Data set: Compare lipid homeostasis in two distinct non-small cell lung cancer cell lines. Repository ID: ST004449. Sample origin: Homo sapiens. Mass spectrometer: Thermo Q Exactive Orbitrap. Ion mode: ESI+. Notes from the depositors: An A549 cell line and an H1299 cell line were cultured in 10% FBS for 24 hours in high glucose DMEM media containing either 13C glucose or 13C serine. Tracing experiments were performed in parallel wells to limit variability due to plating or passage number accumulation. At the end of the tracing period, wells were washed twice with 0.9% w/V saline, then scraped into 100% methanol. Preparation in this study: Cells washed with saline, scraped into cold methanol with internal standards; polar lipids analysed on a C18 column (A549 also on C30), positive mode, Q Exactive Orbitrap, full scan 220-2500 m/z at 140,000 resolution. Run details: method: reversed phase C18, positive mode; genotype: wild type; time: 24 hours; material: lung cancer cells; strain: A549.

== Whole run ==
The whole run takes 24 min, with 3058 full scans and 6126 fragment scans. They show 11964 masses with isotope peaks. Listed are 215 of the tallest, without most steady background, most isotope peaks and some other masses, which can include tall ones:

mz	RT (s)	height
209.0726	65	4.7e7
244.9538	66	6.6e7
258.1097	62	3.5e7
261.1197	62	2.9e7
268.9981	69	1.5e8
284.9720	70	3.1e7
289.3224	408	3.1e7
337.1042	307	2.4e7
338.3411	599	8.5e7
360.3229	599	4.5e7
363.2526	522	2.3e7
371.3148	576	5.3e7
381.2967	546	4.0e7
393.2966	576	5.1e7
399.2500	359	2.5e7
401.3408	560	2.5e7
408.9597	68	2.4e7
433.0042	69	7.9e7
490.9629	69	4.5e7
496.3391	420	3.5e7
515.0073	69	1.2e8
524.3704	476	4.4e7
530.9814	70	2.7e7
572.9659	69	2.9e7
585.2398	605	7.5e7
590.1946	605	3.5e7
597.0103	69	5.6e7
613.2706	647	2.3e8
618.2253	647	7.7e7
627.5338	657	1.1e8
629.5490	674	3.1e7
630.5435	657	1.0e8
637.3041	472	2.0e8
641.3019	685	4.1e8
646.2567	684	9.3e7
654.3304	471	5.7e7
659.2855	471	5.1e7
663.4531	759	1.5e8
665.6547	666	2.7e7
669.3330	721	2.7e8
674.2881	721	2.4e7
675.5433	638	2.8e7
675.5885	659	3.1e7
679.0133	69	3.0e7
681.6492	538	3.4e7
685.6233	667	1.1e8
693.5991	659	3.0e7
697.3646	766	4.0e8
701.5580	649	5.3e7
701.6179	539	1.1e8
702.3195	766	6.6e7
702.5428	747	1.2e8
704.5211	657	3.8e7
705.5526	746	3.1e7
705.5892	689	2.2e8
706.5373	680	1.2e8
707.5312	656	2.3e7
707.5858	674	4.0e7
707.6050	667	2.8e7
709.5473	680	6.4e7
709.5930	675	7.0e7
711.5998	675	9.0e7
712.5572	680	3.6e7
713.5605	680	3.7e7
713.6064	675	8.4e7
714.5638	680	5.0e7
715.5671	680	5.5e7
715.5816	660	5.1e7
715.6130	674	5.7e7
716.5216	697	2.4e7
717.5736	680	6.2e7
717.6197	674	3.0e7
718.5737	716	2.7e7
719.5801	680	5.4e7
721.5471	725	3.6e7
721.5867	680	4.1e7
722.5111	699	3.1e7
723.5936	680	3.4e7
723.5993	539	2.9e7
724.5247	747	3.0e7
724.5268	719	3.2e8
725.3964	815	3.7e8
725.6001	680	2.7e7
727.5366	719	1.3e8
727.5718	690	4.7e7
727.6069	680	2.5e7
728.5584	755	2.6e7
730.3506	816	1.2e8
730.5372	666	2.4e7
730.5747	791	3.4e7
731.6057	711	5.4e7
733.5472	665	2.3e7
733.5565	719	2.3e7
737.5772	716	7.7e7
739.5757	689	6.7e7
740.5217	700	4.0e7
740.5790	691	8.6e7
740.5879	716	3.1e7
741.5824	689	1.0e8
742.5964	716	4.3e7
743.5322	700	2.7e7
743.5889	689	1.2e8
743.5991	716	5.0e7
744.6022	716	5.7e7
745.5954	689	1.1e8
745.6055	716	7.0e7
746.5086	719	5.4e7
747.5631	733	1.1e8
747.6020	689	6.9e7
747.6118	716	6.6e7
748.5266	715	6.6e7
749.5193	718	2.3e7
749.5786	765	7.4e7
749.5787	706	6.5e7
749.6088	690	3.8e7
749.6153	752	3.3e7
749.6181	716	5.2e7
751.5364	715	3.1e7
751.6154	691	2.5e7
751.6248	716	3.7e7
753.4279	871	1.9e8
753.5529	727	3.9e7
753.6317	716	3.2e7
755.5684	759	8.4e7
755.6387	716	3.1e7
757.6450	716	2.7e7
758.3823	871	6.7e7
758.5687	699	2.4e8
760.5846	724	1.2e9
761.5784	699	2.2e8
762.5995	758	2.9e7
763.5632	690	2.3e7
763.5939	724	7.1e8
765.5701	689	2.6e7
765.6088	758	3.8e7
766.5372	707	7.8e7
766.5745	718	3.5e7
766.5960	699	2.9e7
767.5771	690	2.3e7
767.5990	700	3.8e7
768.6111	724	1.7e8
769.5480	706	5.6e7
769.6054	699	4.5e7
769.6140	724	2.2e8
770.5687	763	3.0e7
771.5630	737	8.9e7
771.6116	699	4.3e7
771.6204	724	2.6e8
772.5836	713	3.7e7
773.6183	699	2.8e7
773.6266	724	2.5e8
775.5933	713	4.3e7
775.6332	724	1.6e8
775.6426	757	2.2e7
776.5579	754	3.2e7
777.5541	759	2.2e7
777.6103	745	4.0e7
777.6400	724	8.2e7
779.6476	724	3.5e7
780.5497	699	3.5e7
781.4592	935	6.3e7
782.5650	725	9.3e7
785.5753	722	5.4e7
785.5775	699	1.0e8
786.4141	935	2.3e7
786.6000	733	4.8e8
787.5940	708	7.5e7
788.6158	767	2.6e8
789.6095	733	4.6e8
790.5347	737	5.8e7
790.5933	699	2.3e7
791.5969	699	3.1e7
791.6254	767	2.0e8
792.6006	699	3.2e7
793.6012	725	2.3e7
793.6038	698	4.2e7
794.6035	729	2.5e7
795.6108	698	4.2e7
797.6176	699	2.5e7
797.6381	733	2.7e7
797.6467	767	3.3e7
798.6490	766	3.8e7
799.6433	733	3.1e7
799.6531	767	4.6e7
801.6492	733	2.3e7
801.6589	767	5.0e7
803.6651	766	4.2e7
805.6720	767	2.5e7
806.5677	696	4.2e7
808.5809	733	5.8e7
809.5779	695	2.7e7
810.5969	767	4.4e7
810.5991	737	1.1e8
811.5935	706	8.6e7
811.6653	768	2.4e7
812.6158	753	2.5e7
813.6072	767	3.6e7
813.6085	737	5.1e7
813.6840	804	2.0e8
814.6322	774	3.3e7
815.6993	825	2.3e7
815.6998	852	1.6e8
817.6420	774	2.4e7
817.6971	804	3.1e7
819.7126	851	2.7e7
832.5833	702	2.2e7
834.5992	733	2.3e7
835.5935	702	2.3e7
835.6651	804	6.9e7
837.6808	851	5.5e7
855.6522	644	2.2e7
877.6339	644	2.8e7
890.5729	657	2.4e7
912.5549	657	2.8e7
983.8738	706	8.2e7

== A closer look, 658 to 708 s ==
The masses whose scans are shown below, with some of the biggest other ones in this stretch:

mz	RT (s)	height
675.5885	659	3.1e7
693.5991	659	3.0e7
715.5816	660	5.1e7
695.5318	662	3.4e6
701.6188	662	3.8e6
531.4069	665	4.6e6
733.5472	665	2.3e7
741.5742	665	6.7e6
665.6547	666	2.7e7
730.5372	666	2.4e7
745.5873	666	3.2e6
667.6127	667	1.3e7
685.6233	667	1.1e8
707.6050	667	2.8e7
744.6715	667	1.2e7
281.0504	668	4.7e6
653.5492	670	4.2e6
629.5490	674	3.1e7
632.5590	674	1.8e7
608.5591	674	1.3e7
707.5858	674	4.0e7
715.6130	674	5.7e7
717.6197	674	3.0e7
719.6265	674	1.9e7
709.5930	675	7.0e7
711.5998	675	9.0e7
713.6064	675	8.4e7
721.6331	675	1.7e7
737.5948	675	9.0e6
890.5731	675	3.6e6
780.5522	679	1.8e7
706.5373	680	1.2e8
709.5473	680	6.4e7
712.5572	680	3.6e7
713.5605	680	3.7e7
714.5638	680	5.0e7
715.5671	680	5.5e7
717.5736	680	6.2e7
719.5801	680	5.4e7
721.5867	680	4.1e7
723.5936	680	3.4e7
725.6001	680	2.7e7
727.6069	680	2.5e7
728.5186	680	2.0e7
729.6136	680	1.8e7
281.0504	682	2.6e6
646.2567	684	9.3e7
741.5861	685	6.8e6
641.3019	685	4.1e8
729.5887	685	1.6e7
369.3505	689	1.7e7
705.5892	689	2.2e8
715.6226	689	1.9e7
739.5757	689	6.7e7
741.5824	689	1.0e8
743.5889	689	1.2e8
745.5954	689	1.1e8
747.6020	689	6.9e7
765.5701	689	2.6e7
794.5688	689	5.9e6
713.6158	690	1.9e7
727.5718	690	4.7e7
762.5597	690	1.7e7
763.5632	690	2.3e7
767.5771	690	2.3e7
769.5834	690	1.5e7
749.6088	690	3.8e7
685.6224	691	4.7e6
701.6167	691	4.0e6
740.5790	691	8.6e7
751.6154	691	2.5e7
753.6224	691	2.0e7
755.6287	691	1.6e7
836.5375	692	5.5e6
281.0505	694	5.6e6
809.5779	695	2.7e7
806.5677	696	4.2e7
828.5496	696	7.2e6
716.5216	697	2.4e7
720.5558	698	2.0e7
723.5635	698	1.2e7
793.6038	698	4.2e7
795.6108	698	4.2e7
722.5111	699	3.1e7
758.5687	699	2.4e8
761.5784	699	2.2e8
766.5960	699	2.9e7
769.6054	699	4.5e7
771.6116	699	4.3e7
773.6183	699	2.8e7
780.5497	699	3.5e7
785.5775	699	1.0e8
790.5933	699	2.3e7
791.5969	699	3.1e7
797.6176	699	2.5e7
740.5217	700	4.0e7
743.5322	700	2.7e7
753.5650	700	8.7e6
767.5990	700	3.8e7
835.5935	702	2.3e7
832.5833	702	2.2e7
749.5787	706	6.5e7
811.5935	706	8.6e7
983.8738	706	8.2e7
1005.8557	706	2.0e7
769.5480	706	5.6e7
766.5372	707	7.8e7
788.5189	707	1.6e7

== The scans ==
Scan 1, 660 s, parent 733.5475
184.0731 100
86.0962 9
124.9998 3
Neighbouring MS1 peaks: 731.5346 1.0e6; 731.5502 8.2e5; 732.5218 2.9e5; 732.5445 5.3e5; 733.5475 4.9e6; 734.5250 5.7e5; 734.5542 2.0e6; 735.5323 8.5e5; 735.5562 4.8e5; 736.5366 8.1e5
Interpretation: Ion formula probably C39H78N2O8P+. Confidence 0.60.
Peak formulas, by exact mass:
  86.0962 C5H12N+
  184.0731 C5H15NO4P+

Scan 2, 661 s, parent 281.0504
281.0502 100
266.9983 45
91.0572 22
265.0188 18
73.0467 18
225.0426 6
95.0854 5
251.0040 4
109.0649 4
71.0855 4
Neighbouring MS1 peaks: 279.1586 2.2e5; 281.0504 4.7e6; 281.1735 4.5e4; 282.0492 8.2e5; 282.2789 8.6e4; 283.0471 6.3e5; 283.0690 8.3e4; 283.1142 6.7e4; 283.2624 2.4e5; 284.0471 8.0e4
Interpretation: Likely siloxane background ion. Confidence 0.95.

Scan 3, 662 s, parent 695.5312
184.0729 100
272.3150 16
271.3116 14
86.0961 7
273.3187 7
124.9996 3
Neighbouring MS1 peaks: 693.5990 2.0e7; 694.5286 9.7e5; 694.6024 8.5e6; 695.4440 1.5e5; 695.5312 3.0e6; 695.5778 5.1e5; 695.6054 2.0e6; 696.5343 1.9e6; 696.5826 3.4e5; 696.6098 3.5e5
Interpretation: Fragments with one fitting formula: 86.0961 C5H12N+. Candidate ion formulas, none certain: C36H76N2O8P+ 0.20.

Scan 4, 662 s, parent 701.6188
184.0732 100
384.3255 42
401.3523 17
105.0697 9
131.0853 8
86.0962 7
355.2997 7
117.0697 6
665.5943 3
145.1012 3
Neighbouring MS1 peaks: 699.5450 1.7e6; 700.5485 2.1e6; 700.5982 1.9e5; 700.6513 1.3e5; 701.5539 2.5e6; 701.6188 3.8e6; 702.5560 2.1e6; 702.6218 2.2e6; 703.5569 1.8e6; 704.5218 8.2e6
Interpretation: Fragments with one fitting formula: 131.0853 C10H11+, 117.0697 C9H9+, 105.0697 C8H9+, 86.0962 C5H12N+.

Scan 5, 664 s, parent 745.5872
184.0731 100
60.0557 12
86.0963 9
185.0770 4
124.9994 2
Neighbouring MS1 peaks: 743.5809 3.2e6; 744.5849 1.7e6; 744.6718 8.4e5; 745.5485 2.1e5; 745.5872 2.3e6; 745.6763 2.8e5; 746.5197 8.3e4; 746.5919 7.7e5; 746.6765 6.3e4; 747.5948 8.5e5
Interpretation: C41H82N2O7P+; most likely C41H81N2O7P as [M+H]+. No structure assigned. Confidence 0.78.
Peak formulas, by exact mass:
  86.0963 C5H12N+
  184.0731 C5H15NO4P+

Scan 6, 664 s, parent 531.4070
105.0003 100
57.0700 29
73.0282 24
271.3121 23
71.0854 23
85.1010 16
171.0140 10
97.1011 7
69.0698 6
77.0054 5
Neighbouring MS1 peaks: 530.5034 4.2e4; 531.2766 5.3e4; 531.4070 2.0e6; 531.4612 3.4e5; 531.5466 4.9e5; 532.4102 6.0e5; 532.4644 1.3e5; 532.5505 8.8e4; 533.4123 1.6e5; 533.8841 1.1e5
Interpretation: Likely CCCCCCCCCCCCOC(=O)CCSCCC(=O)OCCCCCCC(O)CCCCC or a close isomer (C30H58O5S, [M+H]+). Confidence 0.85.
Peak formulas, by exact mass:
  57.0700 C4H9+
  69.0698 C5H9+
  71.0854 C5H11+
  73.0282 C3H5O2+
  77.0054 C2H5OS+
  85.1010 C6H13+
  97.1011 C7H13+
  105.0003 C3H5O2S+

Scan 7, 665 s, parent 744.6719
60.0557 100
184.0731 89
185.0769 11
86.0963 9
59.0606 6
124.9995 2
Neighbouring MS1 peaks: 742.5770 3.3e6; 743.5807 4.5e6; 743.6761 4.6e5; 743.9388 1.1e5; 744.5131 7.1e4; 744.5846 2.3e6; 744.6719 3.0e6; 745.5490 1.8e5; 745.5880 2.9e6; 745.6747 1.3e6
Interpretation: Fragments with one fitting formula: 86.0963 C5H12N+, 59.0606 C2H7N2+.

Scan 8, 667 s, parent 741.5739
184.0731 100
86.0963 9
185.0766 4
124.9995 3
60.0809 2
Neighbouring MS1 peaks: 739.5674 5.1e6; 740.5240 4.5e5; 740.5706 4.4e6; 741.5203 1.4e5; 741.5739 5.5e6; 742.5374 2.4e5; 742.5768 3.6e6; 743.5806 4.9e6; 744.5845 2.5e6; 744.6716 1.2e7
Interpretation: Fragments with one fitting formula: 86.0963 C5H12N+. Candidate ion formulas, none certain: C38H82N2O9P+ 0.15.

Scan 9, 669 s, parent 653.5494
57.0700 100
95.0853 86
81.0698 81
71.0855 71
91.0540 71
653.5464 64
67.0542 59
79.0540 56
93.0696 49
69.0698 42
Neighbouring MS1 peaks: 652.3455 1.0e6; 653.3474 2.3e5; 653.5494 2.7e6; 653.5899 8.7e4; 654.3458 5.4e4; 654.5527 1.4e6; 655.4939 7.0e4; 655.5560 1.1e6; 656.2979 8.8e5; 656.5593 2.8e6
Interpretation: C43H73O4+; most likely C43H74O5 as [M+H-H2O]+. No structure assigned. Confidence 0.88. Likely class: Glycerolipids.
Peak formulas, by exact mass:
  57.0700 C4H9+
  67.0542 C5H7+
  69.0698 C5H9+
  71.0855 C5H11+
  79.0540 C6H7+
  81.0698 C6H9+
  91.0540 C7H7+
  93.0696 C7H9+
  95.0853 C7H11+
  653.5464 C43H73O4+ (precursor)

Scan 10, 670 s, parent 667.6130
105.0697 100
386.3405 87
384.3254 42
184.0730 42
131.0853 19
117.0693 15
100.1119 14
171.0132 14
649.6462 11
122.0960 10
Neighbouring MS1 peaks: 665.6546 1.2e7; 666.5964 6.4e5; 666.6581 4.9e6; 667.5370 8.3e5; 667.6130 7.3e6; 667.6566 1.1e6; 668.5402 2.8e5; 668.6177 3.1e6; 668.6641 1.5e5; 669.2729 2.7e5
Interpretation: Candidate ion formulas, none certain: C44H79N2O2+ 0.50. Under C44H79N2O2+: peaks explained: 386.3405 C26H44NO+, 384.3254 C26H42NO+, 131.0853 C10H11+, 122.0960 C8H12N+, 117.0693 C9H9+, 105.0697 C8H9+, 100.1119 C6H14N+.

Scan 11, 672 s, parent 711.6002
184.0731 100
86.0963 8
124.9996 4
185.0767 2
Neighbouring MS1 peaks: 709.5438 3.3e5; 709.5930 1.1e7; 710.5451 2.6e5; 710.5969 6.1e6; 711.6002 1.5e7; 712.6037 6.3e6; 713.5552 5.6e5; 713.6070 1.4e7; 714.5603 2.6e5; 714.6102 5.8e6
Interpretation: Fragments with one fitting formula: 86.0963 C5H12N+. Candidate ion formulas, none certain: C38H84N2O7P+ 0.14.

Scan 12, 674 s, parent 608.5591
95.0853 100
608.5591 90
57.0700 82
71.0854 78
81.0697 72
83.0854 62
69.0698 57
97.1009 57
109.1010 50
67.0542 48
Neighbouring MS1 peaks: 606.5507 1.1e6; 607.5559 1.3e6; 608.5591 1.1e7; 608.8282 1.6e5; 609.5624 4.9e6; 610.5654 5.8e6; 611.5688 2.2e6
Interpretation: Candidate ion formulas, none certain: C38H74NO4+ 0.70. Under C38H74NO4+: fragments: 109.1010 C8H13+, 97.1009 C7H13+, 95.0853 C7H11+, 83.0854 C6H11+, 81.0697 C6H9+, 71.0854 C5H11+, 69.0698 C5H9+, 67.0542 C5H7+, 57.0700 C4H9+.

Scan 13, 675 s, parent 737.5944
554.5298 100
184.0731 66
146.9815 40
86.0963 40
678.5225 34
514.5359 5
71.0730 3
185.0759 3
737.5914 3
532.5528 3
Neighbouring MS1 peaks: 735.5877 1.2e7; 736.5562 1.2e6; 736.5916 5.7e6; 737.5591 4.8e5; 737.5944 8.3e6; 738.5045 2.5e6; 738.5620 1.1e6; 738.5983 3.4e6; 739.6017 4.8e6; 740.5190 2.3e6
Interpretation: Ion formula probably C41H83N2NaO5P+. Confidence 0.58.
Peak formulas, by exact mass:
  86.0963 C5H12N+
  146.9815 C2H5NaO4P+
  554.5298 C38H68NO+
  737.5914 C41H83N2NaO5P+ (precursor)

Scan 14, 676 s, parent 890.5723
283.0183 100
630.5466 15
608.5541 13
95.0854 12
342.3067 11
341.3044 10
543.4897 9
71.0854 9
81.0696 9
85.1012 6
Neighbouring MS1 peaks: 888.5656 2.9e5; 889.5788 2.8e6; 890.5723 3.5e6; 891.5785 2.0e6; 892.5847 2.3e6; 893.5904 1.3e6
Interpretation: Fragments with one fitting formula: 95.0854 C7H11+, 85.1012 C6H13+, 81.0696 C6H9+, 71.0854 C5H11+.

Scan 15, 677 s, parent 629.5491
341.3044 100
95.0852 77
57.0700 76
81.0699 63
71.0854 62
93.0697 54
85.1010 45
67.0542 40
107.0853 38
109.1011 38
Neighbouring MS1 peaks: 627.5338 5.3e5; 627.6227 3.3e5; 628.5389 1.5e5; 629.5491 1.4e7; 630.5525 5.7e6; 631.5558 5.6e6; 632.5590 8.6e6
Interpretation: Ion formula probably C41H73O4+. Confidence 0.74.
Peak formulas, by exact mass:
  57.0700 C4H9+
  67.0542 C5H7+
  71.0854 C5H11+
  81.0699 C6H9+
  85.1010 C6H13+
  93.0697 C7H9+
  95.0852 C7H11+
  107.0853 C8H11+
  109.1011 C8H13+
  341.3044 C21H41O3+

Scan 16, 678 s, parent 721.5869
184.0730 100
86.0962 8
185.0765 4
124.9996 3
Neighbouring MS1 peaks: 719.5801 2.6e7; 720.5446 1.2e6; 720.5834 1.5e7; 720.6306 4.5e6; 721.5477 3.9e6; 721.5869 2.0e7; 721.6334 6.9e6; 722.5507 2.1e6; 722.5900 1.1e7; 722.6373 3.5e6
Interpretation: C39H82N2O7P+; most likely C39H81N2O7P as [M+H]+. No structure assigned. Confidence 0.74.
Peak formulas, by exact mass:
  86.0962 C5H12N+
  184.0730 C5H15NO4P+

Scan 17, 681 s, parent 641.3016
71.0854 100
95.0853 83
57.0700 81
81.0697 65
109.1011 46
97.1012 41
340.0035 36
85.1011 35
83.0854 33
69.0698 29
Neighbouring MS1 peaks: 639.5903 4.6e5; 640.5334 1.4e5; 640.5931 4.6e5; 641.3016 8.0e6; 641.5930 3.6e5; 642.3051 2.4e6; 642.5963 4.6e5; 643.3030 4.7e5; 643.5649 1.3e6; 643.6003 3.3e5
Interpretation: Fragments with one fitting formula: 109.1011 C8H13+, 97.1012 C7H13+, 95.0853 C7H11+, 85.1011 C6H13+, 83.0854 C6H11+, 81.0697 C6H9+, 71.0854 C5H11+, 69.0698 C5H9+, 57.0700 C4H9+.

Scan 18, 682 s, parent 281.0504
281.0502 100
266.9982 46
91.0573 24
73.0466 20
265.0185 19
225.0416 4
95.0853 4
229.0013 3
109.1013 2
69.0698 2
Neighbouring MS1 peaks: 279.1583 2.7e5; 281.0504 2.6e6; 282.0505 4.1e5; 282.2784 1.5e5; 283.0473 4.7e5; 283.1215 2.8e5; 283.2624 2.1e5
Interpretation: Likely siloxane background ion. Confidence 0.95.

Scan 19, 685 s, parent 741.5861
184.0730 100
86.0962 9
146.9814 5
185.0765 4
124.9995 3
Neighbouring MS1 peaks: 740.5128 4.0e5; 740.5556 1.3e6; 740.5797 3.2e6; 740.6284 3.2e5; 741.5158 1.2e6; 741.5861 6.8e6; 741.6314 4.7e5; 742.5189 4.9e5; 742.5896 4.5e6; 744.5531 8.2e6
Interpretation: Probably SM 37:3;O2, C42H81N2O6P, as [M+H]+. Confidence 0.84.
Peak formulas, by exact mass:
  86.0962 C5H12N+
  184.0730 C5H15NO4P+

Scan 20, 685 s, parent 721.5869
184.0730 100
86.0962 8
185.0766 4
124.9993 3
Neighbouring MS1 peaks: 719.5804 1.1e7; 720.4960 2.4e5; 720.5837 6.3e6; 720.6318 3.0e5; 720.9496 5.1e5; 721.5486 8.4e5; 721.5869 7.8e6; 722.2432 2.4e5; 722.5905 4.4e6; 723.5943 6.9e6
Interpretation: C39H82N2O7P+; most likely C39H81N2O7P as [M+H]+. No structure assigned. Confidence 0.74.
Peak formulas, by exact mass:
  86.0962 C5H12N+
  184.0730 C5H15NO4P+

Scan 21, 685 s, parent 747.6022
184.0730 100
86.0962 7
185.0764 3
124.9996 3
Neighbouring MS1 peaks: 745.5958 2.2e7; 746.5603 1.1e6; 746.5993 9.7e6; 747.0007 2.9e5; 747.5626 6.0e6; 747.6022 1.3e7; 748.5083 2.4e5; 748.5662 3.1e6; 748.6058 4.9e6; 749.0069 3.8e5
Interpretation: Fragments with one fitting formula: 86.0962 C5H12N+. Candidate ion formulas, none certain: C41H84N2O7P+ 0.19.

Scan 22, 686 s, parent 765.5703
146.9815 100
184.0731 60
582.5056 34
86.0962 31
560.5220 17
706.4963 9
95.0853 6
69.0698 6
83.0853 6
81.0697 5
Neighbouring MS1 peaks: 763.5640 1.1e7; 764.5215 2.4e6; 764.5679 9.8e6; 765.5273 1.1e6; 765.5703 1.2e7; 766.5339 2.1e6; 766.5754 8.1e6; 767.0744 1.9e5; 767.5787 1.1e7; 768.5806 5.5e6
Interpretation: Fragments with one fitting formula: 95.0853 C7H11+, 86.0962 C5H12N+, 83.0853 C6H11+, 69.0698 C5H9+.

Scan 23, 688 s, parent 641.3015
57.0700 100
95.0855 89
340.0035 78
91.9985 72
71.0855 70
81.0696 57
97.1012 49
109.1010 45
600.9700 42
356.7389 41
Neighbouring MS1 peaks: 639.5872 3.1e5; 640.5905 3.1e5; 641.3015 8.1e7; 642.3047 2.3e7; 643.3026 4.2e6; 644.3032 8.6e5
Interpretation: Fragments with one fitting formula: 109.1010 C8H13+, 97.1012 C7H13+, 95.0855 C7H11+, 81.0696 C6H9+, 71.0855 C5H11+, 57.0700 C4H9+.

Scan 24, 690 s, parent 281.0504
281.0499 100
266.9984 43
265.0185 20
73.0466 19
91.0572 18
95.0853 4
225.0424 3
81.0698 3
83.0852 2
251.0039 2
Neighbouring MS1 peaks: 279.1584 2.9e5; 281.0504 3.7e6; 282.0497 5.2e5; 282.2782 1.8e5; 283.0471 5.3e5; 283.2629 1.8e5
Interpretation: Likely siloxane background ion. Confidence 0.95.

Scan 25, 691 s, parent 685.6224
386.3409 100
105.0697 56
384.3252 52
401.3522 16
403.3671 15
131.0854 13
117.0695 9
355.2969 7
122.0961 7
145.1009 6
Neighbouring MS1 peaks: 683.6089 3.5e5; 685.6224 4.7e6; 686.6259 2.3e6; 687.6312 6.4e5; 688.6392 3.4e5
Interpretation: Ion formula probably C44H81N2O3+. Confidence 0.67.
Chance of each structure for C44H80N2O3 [M+H]+:
  CCCCCCCCCCCCCCCCCC(=O)NCc1cccc(CNC(=O)CCCCCCCCCCC(O)CCCCCC)c1 (15%)
  CCCCCCCCCCCCCCCCCC(=O)NCc1ccc(CNC(=O)CCCCCCCCCCC(O)CCCCCC)cc1 (in silico) (4%)
  other (81%)
Peak formulas, by exact mass:
  105.0697 C8H9+
  117.0695 C9H9+
  122.0961 C8H12N+
  131.0854 C10H11+
  145.1009 C11H13+
  384.3252 C26H42NO+
  386.3409 C26H44NO+
  401.3522 C26H45N2O+
  403.3671 C26H47N2O+

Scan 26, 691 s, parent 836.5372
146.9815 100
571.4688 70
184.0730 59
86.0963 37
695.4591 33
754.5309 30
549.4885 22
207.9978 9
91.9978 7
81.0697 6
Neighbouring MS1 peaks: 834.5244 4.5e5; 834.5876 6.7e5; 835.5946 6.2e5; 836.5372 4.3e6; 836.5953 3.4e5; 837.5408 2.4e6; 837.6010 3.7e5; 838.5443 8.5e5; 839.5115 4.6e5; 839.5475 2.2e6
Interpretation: Fragments with one fitting formula: 86.0963 C5H12N+, 81.0697 C6H9+.

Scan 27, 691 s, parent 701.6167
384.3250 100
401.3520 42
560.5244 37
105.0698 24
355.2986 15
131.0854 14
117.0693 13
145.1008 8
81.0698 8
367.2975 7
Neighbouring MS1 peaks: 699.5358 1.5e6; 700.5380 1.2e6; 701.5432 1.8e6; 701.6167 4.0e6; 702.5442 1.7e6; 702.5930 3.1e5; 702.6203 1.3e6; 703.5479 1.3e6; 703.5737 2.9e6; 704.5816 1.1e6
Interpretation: Ion formula probably C44H81N2O4+. Confidence 0.67.
Chance of each structure for C44H80N2O4 [M+H]+:
  CCCCCCC(O)CCCCCCCCCCC(=O)NCc1cccc(CNC(=O)CCCCCCCCCCC(O)CCCCCC)c1 (32%)
  other (68%)
Peak formulas, by exact mass:
  81.0698 C6H9+
  105.0698 C8H9+
  117.0693 C9H9+
  131.0854 C10H11+
  145.1008 C11H13+
  355.2986 C25H39O+
  367.2975 C26H39O+
  384.3250 C26H42NO+
  401.3520 C26H45N2O+
  560.5244 C36H68N2O2+•

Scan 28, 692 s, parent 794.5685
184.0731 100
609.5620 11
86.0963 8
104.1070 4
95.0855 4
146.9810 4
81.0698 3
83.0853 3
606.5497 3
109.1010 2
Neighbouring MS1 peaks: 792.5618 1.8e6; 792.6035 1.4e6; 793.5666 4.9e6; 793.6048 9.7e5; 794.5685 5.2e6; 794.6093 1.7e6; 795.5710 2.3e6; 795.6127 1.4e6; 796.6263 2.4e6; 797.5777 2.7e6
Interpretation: Ion formula probably C45H81NO8P+.
Peak formulas, by exact mass:
  86.0963 C5H12N+
  104.1070 C5H14NO+
  184.0731 C5H15NO4P+

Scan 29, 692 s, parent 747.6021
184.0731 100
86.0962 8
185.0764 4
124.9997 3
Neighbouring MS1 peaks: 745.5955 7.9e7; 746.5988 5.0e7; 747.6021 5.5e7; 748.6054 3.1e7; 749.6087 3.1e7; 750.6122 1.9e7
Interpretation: Fragments with one fitting formula: 86.0962 C5H12N+. Candidate ion formulas, none certain: C41H84N2O7P+ 0.21.

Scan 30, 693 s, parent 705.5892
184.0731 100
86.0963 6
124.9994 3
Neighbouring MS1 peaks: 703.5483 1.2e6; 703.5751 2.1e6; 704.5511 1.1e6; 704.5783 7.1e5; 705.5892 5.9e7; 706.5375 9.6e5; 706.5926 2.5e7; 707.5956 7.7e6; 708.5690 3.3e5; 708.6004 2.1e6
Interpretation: Fragments are those of a sphingomyelin. Mass fits SM 34:0;O2, C39H81N2O6P, as [M+H]+.
Peak formulas, by exact mass:
  86.0963 C5H12N+
  184.0731 C5H15NO4P+

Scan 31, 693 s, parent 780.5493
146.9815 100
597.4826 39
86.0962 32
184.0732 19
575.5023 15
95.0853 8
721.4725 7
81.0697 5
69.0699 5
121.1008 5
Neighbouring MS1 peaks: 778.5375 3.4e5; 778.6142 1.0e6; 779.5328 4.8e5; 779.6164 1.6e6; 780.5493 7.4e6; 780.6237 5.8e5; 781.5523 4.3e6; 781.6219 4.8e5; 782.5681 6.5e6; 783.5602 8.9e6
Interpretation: C42H80NNaO8P+; most likely C42H80NO8P as [M+Na]+. No structure assigned. Confidence 0.83.
Peak formulas, by exact mass:
  69.0699 C5H9+
  81.0697 C6H9+
  86.0962 C5H12N+
  95.0853 C7H11+
  121.1008 C9H13+
  146.9815 C2H5NaO4P+
  575.5023 C37H67O4+

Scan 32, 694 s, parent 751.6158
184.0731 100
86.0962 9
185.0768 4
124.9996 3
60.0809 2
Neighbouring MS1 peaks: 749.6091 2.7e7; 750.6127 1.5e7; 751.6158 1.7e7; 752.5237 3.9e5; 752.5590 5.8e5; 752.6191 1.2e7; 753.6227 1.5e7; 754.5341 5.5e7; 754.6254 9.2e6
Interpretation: Fragments with one fitting formula: 86.0962 C5H12N+. Candidate ion formulas, none certain: C42H84N2NaO7+ 0.09.

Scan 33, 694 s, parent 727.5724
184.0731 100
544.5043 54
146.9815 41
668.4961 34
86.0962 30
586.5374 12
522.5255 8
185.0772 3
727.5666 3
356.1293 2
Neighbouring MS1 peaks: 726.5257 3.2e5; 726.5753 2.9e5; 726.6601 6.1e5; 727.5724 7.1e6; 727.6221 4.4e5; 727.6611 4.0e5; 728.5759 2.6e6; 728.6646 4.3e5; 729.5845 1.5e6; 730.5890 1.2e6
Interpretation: Comes out with scan 30, and together they fit one molecule, C39H81N2O6P, as [M+H]+ there and [M+Na]+ here. That would make the ion C39H81N2NaO6P+.
Peak formulas, by exact mass:
  86.0962 C5H12N+
  146.9815 C2H5NaO4P+
  522.5255 C34H68NO2+
  544.5043 C34H67NNaO2+
  668.4961 C36H72NNaO6P+ (loss of C3H9N)
  727.5666 C39H81N2NaO6P+ (precursor)

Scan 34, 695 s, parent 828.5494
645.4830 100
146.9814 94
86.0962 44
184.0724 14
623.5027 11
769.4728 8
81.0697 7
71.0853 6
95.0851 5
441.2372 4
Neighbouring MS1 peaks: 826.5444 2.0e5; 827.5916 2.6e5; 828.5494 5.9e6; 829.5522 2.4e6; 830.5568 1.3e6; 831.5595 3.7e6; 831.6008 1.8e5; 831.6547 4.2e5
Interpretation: C46H80NNaO8P+; most likely C46H80NO8P as [M+Na]+. No structure assigned. Confidence 0.87.
Peak formulas, by exact mass:
  71.0853 C5H11+
  81.0697 C6H9+
  86.0962 C5H12N+
  95.0851 C7H11+
  146.9814 C2H5NaO4P+
  441.2372 C21H39NaO6P+
  623.5027 C41H67O4+

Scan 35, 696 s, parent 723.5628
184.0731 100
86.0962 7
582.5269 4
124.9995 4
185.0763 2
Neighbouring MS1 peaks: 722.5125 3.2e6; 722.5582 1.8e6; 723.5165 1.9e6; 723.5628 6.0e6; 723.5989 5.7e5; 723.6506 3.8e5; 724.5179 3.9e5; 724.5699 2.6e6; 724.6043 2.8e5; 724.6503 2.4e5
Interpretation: Ion formula probably C38H80N2O8P+. Confidence 0.65.
Peak formulas, by exact mass:
  86.0962 C5H12N+
  184.0731 C5H15NO4P+

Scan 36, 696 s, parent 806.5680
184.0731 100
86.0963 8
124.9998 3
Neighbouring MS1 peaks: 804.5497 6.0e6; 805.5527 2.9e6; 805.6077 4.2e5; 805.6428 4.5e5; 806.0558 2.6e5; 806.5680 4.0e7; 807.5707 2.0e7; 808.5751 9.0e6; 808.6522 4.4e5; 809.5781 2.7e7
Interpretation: Comes out with scan 34, and the two masses fit one molecule, C46H80NO8P, as [M+Na]+ there and [M+H]+ here. Lipid PC 38:6 (C46H80NO8P, [M+H]+); chains and positions are not fixed. Confidence 0.98.
Peak formulas, by exact mass:
  86.0963 C5H12N+
  184.0731 C5H15NO4P+

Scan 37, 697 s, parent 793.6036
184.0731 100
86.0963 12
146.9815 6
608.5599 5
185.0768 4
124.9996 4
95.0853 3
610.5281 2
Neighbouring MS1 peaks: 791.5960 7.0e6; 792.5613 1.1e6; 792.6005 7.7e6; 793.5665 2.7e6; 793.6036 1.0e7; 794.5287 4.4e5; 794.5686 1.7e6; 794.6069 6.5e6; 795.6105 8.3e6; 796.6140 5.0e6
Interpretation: Ion formula probably C42H86N2O9P+. Confidence 0.52.
Peak formulas, by exact mass:
  86.0963 C5H12N+
  184.0731 C5H15NO4P+
  608.5599 C38H74NO4+

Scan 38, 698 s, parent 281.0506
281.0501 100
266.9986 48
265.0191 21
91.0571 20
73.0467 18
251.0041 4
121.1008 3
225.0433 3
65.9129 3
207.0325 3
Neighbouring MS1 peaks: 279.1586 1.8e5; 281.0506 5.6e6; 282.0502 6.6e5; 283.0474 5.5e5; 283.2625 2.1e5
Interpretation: Likely siloxane background ion. Confidence 0.95.

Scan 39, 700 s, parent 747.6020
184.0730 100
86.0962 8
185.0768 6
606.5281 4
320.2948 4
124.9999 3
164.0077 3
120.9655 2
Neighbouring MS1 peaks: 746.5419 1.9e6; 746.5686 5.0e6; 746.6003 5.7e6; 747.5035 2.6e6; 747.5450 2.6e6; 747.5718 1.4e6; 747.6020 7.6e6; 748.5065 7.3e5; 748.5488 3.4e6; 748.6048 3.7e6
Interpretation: Fragments with one fitting formula: 86.0962 C5H12N+. Candidate ion formulas, none certain: C41H84N2O7P+ 0.27.

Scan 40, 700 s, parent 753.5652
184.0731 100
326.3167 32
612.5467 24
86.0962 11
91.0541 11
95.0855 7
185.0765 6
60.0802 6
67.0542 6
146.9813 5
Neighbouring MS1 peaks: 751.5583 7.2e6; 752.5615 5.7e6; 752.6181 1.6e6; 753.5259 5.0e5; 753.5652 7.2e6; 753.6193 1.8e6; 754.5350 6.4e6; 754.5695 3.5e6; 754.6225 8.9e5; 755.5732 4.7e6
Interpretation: Precursor loses C2H8NO4P to 612.5467. Fragments with one fitting formula: 95.0855 C7H11+, 91.0541 C7H7+, 86.0962 C5H12N+, 67.0542 C5H7+, 60.0802 C3H10N+.

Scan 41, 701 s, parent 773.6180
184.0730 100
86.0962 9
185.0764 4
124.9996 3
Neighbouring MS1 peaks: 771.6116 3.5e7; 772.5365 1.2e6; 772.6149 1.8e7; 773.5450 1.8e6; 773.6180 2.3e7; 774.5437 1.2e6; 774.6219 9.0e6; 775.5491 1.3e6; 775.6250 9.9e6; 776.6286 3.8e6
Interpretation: Probably SM 38:2;O3, C43H85N2O7P, as [M+H]+. Confidence 0.87.
Peak formulas, by exact mass:
  86.0962 C5H12N+
  184.0730 C5H15NO4P+

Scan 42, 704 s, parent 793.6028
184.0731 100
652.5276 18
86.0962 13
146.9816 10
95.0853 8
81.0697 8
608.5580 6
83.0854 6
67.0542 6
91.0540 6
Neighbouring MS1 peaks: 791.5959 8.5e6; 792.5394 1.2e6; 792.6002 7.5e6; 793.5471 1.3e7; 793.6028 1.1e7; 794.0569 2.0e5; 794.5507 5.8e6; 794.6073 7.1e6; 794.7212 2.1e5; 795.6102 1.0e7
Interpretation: Fragments with one fitting formula: 95.0853 C7H11+, 91.0540 C7H7+, 86.0962 C5H12N+, 83.0854 C6H11+, 81.0697 C6H9+, 67.0542 C5H7+. The spectrum may be mixed.

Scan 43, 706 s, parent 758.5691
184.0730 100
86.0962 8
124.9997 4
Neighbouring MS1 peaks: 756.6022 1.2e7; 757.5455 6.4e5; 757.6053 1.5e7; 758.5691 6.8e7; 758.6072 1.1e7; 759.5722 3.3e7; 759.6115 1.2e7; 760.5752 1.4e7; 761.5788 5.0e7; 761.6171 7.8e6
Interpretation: This mass peaks at the same time as that of scan 31, and the two masses fit one molecule, C42H80NO8P, as [M+Na]+ there and [M+H]+ here. Lipid PC 34:2 (C42H80NO8P, [M+H]+); chains and positions are not fixed. Confidence 0.98.
Peak formulas, by exact mass:
  86.0962 C5H12N+
  184.0730 C5H15NO4P+

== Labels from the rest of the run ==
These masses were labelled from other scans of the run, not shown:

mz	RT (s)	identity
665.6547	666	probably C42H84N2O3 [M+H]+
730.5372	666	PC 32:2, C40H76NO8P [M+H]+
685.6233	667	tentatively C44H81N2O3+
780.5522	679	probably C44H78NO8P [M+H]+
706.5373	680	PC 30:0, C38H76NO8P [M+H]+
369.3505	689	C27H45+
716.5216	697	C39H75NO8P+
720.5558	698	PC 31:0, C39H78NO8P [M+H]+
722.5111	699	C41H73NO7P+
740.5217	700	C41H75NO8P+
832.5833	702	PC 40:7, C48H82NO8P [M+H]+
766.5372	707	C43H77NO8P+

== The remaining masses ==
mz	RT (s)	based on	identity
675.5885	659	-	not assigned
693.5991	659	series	likely an ethoxylated polymer, in a series 44.026 Da apart in neutral mass
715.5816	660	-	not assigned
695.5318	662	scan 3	not assigned
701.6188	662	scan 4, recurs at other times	not assigned (perhaps background, or a peak's tail)
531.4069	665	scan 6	likely CCCCCCCCCCCCOC(=O)CCSCCC(=O)OCCCCCCC(O)CCCCC or an isomer, C30H58O5S [M+H]+, usually a lab contaminant
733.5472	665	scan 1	tentatively C39H78N2O8P+
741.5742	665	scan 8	not assigned
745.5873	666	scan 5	probably C41H81N2O7P [M+H]+
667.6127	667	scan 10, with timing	probably [M+H-H2O]+ of the molecule that gives 685.6233 (tentatively C44H80N2O3)
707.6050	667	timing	probably [M+Na]+ of the molecule that gives 685.6233 (tentatively C44H80N2O3)
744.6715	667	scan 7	not assigned
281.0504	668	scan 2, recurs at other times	probably a siloxane background ion (perhaps background, or a peak's tail)
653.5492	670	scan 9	probably C43H74O5 [M+H-H2O]+
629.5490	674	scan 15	tentatively C41H73O4+
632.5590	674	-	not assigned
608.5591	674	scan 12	not assigned
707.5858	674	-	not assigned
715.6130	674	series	likely an ethoxylated polymer, in a series 44.026 Da apart in neutral mass
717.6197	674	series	likely an ethoxylated polymer, in a series 44.026 Da apart in neutral mass
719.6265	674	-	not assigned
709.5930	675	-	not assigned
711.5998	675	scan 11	not assigned
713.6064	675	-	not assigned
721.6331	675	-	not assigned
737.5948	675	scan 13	tentatively C41H83N2NaO5P+
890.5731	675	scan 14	not assigned
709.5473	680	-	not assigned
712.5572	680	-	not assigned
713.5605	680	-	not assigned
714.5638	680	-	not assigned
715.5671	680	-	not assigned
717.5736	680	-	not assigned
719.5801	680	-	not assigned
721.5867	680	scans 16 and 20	probably C39H81N2O7P [M+H]+
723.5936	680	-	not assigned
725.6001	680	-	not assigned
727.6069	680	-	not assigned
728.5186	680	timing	probably [M+Na]+ of the molecule that gives 706.5373 (PC 30:0)
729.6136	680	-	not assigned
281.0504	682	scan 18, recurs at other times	probably a siloxane background ion (perhaps background, or a peak's tail)
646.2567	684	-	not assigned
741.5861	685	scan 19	likely SM 37:3;O2, C42H81N2O6P [M+H]+
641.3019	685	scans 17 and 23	not assigned
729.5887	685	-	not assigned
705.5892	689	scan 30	SM 34:0;O2, C39H81N2O6P [M+H]+
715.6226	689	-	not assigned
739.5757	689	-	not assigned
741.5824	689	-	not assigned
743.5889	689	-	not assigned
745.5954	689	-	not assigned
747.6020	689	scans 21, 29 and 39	not assigned
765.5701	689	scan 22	not assigned
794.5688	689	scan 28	tentatively C45H81NO8P+
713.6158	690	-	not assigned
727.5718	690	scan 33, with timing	probably [M+Na]+ of the molecule that gives 705.5892 (SM 34:0;O2)
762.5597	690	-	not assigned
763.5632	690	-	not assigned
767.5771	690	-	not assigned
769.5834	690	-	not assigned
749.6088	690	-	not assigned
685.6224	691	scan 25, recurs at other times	tentatively C44H81N2O3+ (perhaps background, or a peak's tail)
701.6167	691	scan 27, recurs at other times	tentatively C44H81N2O4+ (perhaps background, or a peak's tail)
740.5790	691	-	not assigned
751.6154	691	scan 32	not assigned
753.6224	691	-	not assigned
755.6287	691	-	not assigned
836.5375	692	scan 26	not assigned
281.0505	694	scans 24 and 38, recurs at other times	probably a siloxane background ion (perhaps background, or a peak's tail)
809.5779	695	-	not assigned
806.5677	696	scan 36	PC 38:6, C46H80NO8P [M+H]+
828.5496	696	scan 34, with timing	probably [M+Na]+ of the molecule that gives 806.5677 (PC 38:6)
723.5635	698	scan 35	tentatively C38H80N2O8P+
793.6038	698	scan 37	tentatively C42H86N2O9P+
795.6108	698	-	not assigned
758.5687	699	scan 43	PC 34:2, C42H80NO8P [M+H]+
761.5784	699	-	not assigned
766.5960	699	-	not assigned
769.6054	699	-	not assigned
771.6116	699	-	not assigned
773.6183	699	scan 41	likely SM 38:2;O3, C43H85N2O7P [M+H]+
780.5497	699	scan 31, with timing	probably [M+Na]+ of the molecule that gives 758.5687 (PC 34:2)
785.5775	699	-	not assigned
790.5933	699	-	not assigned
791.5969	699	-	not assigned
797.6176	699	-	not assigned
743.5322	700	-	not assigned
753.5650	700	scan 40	not assigned
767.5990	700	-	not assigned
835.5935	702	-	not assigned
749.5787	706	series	likely an ethoxylated polymer, in a series 44.026 Da apart in neutral mass
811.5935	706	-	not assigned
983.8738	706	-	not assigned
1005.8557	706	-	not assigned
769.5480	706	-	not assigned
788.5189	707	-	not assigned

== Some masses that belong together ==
- At 667 s, 3 masses probably come from one molecule, C44H80N2O3: 685.6233 [M+H]+, 707.6050 [M+Na]+ and 667.6127 [M+H-H2O]+.
- At 680 s, 2 masses probably come from one molecule, PC 30:0 (C38H76NO8P): 706.5373 [M+H]+ and 728.5186 [M+Na]+.
- At 689 s, 2 masses probably come from one molecule, SM 34:0;O2 (C39H81N2O6P): 705.5892 [M+H]+ and 727.5718 [M+Na]+.
- At 696 s, 2 masses probably come from one molecule, PC 38:6 (C46H80NO8P): 806.5677 [M+H]+ and 828.5496 [M+Na]+.
- At 699 s, 2 masses probably come from one molecule, PC 34:2 (C42H80NO8P): 758.5687 [M+H]+ and 780.5497 [M+Na]+.